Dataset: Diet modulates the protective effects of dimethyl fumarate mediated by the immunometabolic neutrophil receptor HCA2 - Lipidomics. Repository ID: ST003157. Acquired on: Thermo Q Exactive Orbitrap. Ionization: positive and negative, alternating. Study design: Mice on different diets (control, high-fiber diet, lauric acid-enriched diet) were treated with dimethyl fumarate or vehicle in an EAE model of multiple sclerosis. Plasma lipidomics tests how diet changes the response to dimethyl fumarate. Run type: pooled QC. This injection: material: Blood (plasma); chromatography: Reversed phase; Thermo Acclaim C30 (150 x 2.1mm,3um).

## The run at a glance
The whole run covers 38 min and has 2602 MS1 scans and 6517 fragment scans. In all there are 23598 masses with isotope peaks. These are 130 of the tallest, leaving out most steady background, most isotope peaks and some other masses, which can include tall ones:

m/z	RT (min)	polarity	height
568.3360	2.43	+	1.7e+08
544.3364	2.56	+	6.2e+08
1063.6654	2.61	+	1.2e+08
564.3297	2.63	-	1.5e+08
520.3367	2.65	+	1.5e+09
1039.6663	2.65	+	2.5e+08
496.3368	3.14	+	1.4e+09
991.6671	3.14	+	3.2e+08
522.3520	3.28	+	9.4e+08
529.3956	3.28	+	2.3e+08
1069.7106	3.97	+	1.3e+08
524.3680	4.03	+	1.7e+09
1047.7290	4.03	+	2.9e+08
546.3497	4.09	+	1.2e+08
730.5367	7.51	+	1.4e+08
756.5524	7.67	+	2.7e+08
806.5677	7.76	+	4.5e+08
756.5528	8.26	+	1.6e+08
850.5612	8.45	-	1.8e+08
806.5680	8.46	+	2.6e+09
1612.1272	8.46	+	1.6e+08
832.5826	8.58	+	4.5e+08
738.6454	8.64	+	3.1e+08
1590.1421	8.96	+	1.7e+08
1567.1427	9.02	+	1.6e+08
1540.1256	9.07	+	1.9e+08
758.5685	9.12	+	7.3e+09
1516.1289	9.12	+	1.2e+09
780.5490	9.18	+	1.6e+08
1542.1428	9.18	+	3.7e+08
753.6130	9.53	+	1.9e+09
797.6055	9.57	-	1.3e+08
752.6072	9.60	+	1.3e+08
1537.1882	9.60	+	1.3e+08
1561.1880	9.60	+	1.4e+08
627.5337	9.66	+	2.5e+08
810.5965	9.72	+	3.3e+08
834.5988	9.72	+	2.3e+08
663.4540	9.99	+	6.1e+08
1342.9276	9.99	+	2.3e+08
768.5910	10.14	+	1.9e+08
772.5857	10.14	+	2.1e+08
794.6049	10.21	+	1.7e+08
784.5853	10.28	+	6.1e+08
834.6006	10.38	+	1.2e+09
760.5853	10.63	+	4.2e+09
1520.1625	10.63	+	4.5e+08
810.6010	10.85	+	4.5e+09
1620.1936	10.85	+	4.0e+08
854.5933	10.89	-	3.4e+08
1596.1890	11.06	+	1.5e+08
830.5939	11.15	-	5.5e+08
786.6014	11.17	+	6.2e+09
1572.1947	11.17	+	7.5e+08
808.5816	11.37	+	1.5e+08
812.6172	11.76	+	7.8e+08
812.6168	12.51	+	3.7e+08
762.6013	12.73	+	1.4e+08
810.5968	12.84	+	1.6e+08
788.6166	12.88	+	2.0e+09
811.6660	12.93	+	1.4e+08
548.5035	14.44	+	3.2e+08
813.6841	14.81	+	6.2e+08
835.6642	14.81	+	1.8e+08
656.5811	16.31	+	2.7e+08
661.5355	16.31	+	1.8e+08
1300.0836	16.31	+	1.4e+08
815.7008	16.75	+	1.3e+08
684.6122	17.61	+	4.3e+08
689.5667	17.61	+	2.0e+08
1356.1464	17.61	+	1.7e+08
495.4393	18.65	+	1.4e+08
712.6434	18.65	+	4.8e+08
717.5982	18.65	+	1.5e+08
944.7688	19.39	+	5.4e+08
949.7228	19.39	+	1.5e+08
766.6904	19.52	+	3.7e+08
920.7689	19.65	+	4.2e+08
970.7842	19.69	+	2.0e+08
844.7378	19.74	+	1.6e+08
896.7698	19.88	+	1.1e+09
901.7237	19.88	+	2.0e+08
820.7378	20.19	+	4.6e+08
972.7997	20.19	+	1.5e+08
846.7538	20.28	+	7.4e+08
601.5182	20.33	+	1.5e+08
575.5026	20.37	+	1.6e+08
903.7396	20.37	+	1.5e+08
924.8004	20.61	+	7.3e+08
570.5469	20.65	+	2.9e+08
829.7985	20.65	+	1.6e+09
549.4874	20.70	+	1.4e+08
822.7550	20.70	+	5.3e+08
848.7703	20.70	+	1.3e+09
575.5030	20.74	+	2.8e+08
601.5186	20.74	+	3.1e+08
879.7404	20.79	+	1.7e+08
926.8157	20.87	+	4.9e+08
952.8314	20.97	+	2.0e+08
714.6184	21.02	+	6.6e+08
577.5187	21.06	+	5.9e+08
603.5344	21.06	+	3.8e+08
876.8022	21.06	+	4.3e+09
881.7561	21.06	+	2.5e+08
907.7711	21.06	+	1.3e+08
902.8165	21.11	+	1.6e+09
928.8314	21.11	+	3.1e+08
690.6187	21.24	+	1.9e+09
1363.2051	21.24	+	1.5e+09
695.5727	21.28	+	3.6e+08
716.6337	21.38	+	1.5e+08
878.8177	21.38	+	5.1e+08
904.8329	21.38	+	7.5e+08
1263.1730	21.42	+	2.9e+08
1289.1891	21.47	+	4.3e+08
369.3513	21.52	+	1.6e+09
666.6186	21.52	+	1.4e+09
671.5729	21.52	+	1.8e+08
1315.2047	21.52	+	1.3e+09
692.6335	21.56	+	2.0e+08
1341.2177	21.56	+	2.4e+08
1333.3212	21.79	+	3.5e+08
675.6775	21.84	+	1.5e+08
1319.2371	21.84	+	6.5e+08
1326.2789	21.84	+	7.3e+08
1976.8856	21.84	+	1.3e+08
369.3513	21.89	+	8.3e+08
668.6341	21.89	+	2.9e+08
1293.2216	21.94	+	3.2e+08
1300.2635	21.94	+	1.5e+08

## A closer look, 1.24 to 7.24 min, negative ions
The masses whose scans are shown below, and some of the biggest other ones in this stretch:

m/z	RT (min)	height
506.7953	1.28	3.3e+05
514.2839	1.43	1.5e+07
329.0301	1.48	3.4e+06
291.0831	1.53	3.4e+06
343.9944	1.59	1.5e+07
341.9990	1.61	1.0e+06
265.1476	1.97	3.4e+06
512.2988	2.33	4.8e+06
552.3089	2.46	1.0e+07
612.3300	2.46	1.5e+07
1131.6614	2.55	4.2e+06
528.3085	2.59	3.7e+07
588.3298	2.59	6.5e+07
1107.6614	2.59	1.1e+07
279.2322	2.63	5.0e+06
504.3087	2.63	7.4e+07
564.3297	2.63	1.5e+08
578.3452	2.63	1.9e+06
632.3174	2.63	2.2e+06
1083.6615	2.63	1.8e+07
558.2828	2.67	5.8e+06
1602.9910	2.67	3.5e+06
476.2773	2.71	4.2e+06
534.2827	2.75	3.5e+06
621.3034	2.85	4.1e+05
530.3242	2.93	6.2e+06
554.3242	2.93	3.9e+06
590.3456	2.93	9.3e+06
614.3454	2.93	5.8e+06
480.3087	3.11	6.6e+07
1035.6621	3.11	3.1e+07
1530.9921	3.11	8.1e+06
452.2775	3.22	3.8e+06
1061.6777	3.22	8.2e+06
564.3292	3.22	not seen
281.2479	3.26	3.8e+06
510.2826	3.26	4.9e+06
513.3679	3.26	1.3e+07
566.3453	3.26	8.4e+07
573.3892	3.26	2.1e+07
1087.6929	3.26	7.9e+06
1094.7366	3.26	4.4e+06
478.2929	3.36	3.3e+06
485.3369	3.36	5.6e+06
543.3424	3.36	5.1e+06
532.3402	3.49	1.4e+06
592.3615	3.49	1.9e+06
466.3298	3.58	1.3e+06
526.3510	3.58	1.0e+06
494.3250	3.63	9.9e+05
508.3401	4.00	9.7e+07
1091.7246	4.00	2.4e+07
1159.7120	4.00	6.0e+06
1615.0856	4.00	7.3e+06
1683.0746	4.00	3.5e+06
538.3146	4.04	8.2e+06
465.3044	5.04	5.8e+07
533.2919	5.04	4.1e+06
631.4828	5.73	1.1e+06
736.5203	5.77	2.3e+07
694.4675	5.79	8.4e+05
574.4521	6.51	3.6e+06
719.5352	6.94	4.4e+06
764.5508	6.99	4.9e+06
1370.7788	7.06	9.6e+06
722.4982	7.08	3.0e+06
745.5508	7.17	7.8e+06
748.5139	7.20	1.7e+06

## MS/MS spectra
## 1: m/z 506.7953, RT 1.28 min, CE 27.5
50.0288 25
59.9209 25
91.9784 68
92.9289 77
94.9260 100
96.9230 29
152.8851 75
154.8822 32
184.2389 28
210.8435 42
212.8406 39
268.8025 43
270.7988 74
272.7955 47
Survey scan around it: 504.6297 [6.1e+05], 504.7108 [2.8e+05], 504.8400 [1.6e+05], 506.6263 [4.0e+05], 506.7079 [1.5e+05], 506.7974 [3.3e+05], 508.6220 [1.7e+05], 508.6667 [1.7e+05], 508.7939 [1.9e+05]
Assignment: Likely inorganic or metal-containing ion. Confidence 0.65. The spectrum may be mixed.

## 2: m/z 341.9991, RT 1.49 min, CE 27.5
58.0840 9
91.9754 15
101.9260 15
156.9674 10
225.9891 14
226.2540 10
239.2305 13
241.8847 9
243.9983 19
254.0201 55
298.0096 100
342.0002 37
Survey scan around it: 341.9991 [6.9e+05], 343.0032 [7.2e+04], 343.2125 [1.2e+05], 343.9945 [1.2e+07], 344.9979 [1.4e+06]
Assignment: Losses from the precursor: CO2 to 298.0096. Candidate ion formulas, none certain: C13H13BrNO5-, score 0.11. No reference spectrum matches.

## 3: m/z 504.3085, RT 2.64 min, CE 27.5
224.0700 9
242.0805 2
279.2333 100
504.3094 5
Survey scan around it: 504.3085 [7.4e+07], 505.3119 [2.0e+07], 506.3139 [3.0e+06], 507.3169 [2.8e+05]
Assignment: Composition C25H47NO7P-; not identified further. Confidence 1.00.
Annotated peaks:
- 504.3094: precursor
- 279.2333: C18H31O2-
- 224.0700: C7H15NO5P-

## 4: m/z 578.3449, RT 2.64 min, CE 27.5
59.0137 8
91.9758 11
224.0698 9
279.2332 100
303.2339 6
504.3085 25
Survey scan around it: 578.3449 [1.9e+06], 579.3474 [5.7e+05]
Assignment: Likely the lipid LPC 18:2 (C26H50NO7P, [M+CH3COO]-). Confidence 0.85.
Annotated peaks:
- 504.3085: C25H47NO7P- (loss of C3H6O2)
- 303.2339: C20H31O2-
- 279.2332: C18H31O2-
- 224.0698: C7H15NO5P-
- 59.0137: C2H3O2-

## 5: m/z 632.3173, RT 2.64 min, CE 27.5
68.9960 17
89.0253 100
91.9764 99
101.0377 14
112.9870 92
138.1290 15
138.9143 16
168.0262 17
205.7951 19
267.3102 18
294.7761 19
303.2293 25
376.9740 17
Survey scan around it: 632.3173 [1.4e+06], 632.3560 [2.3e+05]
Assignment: Elutes with scan 4, and the two masses fit one molecule, C26H50NO7P, as [M+CH3COO]- there and [M+CF3COO]- here. Going by this scan only: Composition C28H52NNaO11P-; not identified further. This ion alone may not settle the call. Confidence 0.96.
Annotated peaks:
- 303.2293: C18H32NaO2-
- 138.1290: C9H16N-
- 112.9870: C2H2NaO4-
- 89.0253: C3H5O3-
- 68.9960: CH2NaO2-

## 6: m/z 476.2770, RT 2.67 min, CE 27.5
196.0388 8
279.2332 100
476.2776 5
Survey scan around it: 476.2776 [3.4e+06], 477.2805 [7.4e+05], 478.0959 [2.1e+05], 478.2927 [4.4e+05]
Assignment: Level 3: LPE 18:2 | C23H44NO7P | [M-H]-.
Annotated peaks:
- 476.2776: precursor
- 279.2332: C18H31O2-
- 196.0388: C5H11NO5P-

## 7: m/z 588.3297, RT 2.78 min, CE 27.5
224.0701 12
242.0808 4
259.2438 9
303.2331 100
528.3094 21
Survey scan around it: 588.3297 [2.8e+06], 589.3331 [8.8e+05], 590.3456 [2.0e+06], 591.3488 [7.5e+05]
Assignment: lysophosphatidylcholine; LPC 20:4; C28H50NO7P; [M+HCOO]-. The chain is known only by its carbons and double bonds.
Annotated peaks:
- 528.3094: C27H47NO7P- (loss of C2H4O2)
- 303.2331: C20H31O2-
- 259.2438: C19H31-
- 242.0808: C7H17NO6P-
- 224.0701: C7H15NO5P-

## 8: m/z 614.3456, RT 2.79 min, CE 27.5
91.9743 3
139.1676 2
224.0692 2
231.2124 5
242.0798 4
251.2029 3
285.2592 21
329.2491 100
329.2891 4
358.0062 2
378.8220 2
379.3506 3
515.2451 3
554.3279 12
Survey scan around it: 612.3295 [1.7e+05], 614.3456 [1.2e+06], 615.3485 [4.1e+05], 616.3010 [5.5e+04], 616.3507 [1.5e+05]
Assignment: Lipid: LPC 22:5 (C30H52NO7P, [M+HCOO]-).
Annotated peaks:
- 554.3279: C29H49NO7P- (loss of C2H4O2)
- 329.2491: C22H33O2-
- 285.2592: C21H33-
- 242.0798: C7H17NO6P-
- 231.2124: C17H27-

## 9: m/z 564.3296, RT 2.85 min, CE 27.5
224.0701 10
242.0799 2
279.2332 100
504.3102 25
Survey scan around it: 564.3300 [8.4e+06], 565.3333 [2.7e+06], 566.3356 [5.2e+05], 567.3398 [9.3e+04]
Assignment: This mass peaks at the same time as that of scan 4, and the two masses fit one molecule, C26H50NO7P, as [M+CH3COO]- there and [M+HCOO]- here. Fragments are those of a lysophosphatidylcholine. Mass fits LPC 18:2, C26H50NO7P, as [M+HCOO]-. Double-bond position and branching are not determined.
Annotated peaks:
- 504.3102: C25H47NO7P- (loss of C2H4O2)
- 279.2332: C18H31O2-
- 224.0701: C7H15NO5P-

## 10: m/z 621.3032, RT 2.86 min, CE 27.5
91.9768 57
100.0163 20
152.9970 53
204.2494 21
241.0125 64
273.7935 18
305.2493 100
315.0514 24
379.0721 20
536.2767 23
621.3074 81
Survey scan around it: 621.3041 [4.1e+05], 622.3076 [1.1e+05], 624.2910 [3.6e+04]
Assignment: Lipid: LPI 20:3 (C29H51O12P, [M-H]-). Double-bond position and branching are not determined.
Annotated peaks:
- 621.3074: precursor
- 536.2767: C25H45O10P-•
- 305.2493: C20H33O2-
- 241.0125: C6H10O8P-
- 152.9970: C3H6O5P-

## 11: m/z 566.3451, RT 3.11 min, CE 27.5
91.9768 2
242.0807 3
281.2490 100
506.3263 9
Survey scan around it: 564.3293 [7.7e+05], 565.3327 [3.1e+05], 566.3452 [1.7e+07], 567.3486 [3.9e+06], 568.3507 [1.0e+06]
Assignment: Fragments are those of a lysophosphatidylcholine. Mass fits LPC 18:1, C26H52NO7P, as [M+HCOO]-. Double-bond position and branching are not determined.
Annotated peaks:
- 506.3263: C25H49NO7P- (loss of C2H4O2)
- 281.2490: C18H33O2-

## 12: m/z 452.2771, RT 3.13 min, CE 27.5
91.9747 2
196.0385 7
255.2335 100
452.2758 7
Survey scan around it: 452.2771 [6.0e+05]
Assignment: [M-H]- of LPE 16:0, C21H44NO7P (rule-based lipid annotation).
Annotated peaks:
- 452.2758: precursor
- 255.2335: C16H31O2-
- 196.0385: C5H11NO5P-

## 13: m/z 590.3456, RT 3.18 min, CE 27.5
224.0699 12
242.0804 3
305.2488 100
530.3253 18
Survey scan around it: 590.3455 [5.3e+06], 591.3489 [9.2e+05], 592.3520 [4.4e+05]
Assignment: Level 3: LPC 20:3 | C28H52NO7P | [M+HCOO]-.
Annotated peaks:
- 530.3253: C27H49NO7P- (loss of C2H4O2)
- 305.2488: C20H33O2-
- 224.0699: C7H15NO5P-

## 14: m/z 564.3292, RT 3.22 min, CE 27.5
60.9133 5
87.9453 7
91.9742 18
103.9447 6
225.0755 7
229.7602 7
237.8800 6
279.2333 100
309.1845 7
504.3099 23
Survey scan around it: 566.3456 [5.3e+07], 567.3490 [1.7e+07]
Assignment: Level 3: LPC 18:2 | C26H50NO7P | [M+HCOO]-. Double-bond position and branching are not determined.
Annotated peaks:
- 504.3099: C25H47NO7P- (loss of C2H4O2)
- 309.1845: C14H30O5P-
- 279.2333: C18H31O2-

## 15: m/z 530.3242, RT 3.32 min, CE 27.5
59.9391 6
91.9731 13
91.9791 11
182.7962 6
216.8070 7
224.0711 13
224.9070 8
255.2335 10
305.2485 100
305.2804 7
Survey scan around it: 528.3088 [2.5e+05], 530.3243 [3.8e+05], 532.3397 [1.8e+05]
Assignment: Elutes with scan 13, whose fragments include this mass, so it may be a piece broken off in the ion source. Going by this scan only: Composition C27H49NO7P-; not identified further. This ion alone may not settle the call. Confidence 0.94.
Annotated peaks:
- 305.2485: C20H33O2-
- 255.2335: C16H31O2-

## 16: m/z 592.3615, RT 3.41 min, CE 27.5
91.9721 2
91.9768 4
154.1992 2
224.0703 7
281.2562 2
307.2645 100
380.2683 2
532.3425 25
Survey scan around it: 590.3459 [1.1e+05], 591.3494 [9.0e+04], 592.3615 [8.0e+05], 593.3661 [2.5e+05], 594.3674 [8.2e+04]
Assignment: lysophosphatidylcholine; LPC 20:2; C28H54NO7P; [M+HCOO]-.
Annotated peaks:
- 532.3425: C27H51NO7P- (loss of C2H4O2)
- 307.2645: C20H35O2-
- 224.0703: C7H15NO5P-

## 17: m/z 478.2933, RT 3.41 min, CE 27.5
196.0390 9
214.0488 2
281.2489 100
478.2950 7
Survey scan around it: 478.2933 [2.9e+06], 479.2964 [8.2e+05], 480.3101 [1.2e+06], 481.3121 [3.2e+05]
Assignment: [M-H]- of LPE 18:1, C23H46NO7P (rule-based lipid annotation).
Annotated peaks:
- 478.2950: precursor
- 281.2489: C18H33O2-
- 196.0390: C5H11NO5P-

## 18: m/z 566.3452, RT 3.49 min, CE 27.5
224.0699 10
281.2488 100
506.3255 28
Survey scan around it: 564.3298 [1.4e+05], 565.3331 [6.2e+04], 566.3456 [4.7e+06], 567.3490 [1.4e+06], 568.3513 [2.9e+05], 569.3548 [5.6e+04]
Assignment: lysophosphatidylcholine; LPC 18:1; C26H52NO7P; [M+HCOO]-.
Annotated peaks:
- 506.3255: C25H49NO7P- (loss of C2H4O2)
- 281.2488: C18H33O2-
- 224.0699: C7H15NO5P-

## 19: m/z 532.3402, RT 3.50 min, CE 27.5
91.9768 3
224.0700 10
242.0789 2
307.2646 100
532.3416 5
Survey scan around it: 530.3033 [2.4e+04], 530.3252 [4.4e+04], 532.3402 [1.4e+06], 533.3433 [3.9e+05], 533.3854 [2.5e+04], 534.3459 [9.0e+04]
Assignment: C27H51NO7P-; most likely C27H52NO7P as [M-H]-. No structure assigned. Confidence 0.84. Class: Glycerophospholipids.
Chance of each structure for C27H52NO7P [M-H]-:
- 0.20 CCCCCC=CCC=CCCCCCCCCCC(=O)OCC(O)COP(=O)(O)OCCN(C)C (in silico)
- 0.80 other
Annotated peaks:
- 532.3416: precursor
- 307.2646: C20H35O2-
- 224.0700: C7H15NO5P-

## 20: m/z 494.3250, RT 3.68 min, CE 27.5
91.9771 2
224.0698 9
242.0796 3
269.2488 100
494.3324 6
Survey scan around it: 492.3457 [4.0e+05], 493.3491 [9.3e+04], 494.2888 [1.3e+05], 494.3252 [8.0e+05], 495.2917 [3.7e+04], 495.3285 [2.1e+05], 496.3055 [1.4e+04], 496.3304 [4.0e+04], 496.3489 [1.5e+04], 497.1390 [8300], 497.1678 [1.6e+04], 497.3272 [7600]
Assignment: C24H49NO7P-; most likely C24H50NO7P as [M-H]-. No structure assigned. Confidence 0.91.
Annotated peaks:
- 494.3324: precursor
- 269.2488: C17H33O2-
- 224.0698: C7H15NO5P-

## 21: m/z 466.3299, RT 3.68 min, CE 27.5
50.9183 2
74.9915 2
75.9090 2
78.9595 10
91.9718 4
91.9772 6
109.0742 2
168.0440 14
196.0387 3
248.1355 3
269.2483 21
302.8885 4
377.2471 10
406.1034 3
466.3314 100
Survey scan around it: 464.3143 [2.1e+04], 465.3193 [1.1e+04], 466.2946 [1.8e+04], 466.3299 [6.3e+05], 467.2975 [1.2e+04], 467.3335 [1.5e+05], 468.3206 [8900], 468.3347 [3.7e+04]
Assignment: C23H49NO6P-; most likely C23H50NO6P as [M-H]-. No structure assigned. Confidence 0.90.
Annotated peaks:
- 466.3314: precursor
- 377.2471: C19H38O5P- (loss of C4H11NO)
- 269.2483: C17H33O2-
- 196.0387: C5H11NO5P-
- 168.0440: C4H11NO4P-
- 78.9595: O3P-

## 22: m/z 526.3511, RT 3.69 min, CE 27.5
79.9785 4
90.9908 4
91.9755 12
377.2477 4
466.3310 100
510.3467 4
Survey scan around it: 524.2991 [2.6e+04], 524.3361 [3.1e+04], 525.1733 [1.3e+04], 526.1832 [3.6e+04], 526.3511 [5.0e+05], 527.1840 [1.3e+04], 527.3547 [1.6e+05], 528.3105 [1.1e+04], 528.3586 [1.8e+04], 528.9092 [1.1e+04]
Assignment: C25H53NO8P-; most likely C24H52NO6P as [M+HCOO]-. No structure assigned. Confidence 0.96.
Annotated peaks:
- 466.3310: C23H49NO6P- (loss of C2H4O2)
- 377.2477: C19H38O5P-

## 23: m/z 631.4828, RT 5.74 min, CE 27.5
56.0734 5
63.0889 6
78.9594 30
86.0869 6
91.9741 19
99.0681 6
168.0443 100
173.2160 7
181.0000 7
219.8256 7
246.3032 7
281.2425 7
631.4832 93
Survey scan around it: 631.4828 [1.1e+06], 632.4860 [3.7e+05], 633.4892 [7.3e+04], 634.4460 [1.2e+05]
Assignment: Composition C34H68N2O6P-; not identified further. This ion alone may not settle the call. Confidence 0.95.
Annotated peaks:
- 631.4832: precursor
- 168.0443: C4H11NO4P-
- 78.9594: O3P-

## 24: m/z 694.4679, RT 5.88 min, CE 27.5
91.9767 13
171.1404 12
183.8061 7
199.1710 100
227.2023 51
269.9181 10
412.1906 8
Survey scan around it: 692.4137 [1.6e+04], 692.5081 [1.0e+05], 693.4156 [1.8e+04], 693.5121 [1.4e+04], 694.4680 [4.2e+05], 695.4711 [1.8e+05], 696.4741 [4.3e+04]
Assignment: C35H69NO10P-; most likely C34H68NO8P as [M+HCOO]-. No structure assigned. Confidence 0.95. Class: Glycerophospholipids.
Annotated peaks:
- 227.2023: C14H27O2-
- 199.1710: C12H23O2-
- 171.1404: C10H19O2-

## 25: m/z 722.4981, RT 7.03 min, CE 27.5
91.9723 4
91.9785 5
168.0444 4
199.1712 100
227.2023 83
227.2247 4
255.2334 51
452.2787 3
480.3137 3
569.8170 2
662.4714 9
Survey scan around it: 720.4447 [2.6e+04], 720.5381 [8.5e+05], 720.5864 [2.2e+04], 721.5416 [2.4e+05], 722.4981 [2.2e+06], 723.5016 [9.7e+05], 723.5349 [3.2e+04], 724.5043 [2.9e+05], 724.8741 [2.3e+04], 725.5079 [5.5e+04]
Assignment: C37H73NO10P-; most likely C36H72NO8P as [M+HCOO]-. No structure assigned. Confidence 0.97.
Annotated peaks:
- 255.2334: C16H31O2-
- 227.2023: C14H27O2-
- 199.1712: C12H23O2-

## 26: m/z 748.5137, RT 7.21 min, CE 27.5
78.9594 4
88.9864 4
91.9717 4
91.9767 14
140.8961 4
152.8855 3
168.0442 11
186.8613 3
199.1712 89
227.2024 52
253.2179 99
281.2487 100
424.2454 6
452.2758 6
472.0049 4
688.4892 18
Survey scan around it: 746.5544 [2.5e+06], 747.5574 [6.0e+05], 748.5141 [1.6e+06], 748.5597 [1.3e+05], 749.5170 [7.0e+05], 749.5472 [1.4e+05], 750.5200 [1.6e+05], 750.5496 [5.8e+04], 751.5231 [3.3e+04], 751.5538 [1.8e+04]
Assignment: Lipid: PC 30:1 (C38H74NO8P, [M+HCOO]-). Sum composition; the individual chains are not resolved.
Annotated peaks:
- 688.4892: C37H71NO8P- (loss of C2H4O2)
- 424.2454: C19H39NO7P-
- 281.2487: C18H33O2-
- 253.2179: C16H29O2-
- 227.2024: C14H27O2-
- 199.1712: C12H23O2-
- 168.0442: C4H11NO4P-

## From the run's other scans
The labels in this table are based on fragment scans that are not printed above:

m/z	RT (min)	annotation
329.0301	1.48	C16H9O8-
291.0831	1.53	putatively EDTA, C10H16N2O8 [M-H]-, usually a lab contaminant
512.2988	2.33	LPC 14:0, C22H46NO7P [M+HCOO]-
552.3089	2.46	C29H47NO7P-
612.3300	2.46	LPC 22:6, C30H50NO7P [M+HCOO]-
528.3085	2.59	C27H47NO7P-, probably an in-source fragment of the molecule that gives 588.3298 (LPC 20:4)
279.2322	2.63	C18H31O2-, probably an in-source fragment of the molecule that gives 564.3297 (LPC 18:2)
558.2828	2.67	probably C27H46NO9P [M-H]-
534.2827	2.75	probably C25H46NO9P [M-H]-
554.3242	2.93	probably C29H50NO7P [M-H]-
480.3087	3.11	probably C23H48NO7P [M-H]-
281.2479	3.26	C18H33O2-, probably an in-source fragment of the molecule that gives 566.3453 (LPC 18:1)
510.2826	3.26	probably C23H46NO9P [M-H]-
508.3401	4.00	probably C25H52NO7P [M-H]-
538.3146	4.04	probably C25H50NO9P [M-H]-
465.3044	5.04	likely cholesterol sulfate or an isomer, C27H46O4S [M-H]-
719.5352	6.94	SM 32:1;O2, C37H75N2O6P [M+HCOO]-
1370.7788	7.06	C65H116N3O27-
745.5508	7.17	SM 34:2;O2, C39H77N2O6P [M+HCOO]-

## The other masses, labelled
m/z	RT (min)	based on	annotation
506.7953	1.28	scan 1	probably an inorganic or metal-containing ion
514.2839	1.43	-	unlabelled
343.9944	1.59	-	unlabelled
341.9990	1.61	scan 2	unlabelled
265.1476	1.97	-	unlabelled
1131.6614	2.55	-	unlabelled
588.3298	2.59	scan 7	LPC 20:4, C28H50NO7P [M+HCOO]-
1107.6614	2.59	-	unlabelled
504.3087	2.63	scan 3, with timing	C25H47NO7P-, probably an in-source fragment of the molecule that gives 564.3297 (LPC 18:2)
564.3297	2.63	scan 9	LPC 18:2, C26H50NO7P [M+HCOO]-
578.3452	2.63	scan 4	likely LPC 18:2, C26H50NO7P [M+CH3COO]-
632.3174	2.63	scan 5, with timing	probably [M+HCOO+HCOONa]- of the molecule that gives 564.3297 (LPC 18:2)
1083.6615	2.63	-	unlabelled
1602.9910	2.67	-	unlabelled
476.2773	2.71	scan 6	LPE 18:2, C23H44NO7P [M-H]-
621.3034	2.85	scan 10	LPI 20:3, C29H51O12P [M-H]-
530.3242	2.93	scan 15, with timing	C27H49NO7P-, probably an in-source fragment of the molecule that gives 590.3456 (LPC 20:3)
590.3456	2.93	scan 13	LPC 20:3, C28H52NO7P [M+HCOO]-
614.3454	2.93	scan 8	LPC 22:5, C30H52NO7P [M+HCOO]-
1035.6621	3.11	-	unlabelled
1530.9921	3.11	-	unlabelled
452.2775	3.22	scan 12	LPE 16:0, C21H44NO7P [M-H]-
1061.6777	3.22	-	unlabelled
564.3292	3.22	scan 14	LPC 18:2, C26H50NO7P [M+HCOO]- (not in the survey scan, so doubtful)
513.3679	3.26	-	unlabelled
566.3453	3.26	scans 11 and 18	LPC 18:1, C26H52NO7P [M+HCOO]-
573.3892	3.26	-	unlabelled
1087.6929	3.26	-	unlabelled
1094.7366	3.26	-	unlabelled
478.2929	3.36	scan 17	LPE 18:1, C23H46NO7P [M-H]-
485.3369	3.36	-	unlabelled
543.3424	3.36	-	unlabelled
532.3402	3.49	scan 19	probably C27H52NO7P [M-H]-
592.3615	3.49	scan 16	LPC 20:2, C28H54NO7P [M+HCOO]-
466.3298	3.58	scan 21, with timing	C23H49NO6P-, probably an in-source fragment of the molecule that gives 526.3510 (C24H52NO6P)
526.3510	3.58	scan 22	probably C24H52NO6P [M+HCOO]-
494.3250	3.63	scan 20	probably C24H50NO7P [M-H]-
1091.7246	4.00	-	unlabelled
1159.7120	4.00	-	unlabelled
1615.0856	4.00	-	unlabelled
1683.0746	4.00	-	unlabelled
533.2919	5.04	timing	probably [M-H+HCOONa]- of the molecule that gives 465.3044 (likely cholesterol sulfate or an isomer)
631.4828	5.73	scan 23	probably C34H68N2O6P-
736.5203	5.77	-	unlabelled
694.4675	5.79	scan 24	probably C34H68NO8P [M+HCOO]-
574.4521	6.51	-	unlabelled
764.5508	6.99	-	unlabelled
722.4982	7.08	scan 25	probably C36H72NO8P [M+HCOO]-
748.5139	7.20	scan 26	PC 30:1, C38H74NO8P [M+HCOO]-

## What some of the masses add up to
- At 2.59 min, 2 masses probably come from one molecule, LPC 20:4 (C28H50NO7P): 588.3298 [M+HCOO]- and 528.3085 fragment.
- At 2.63 min, 4 masses probably come from one molecule, LPC 18:2 (C26H50NO7P): 564.3297 [M+HCOO]-, 632.3174 [M+HCOO+HCOONa]-, 279.2322 fragment and 504.3087 fragment.
- At 2.93 min, 2 masses probably come from one molecule, LPC 20:3 (C28H52NO7P): 590.3456 [M+HCOO]- and 530.3242 fragment.
- At 3.26 min, 2 masses probably come from one molecule, LPC 18:1 (C26H52NO7P): 566.3453 [M+HCOO]- and 281.2479 fragment.
- At 3.58 min, 2 masses probably come from one molecule, C24H52NO6P: 526.3510 [M+HCOO]- and 466.3298 fragment.
- At 5.04 min, 2 masses probably come from one molecule, likely cholesterol sulfate or an isomer (C27H46O4S): 465.3044 [M-H]- and 533.2919 [M-H+HCOONa]-.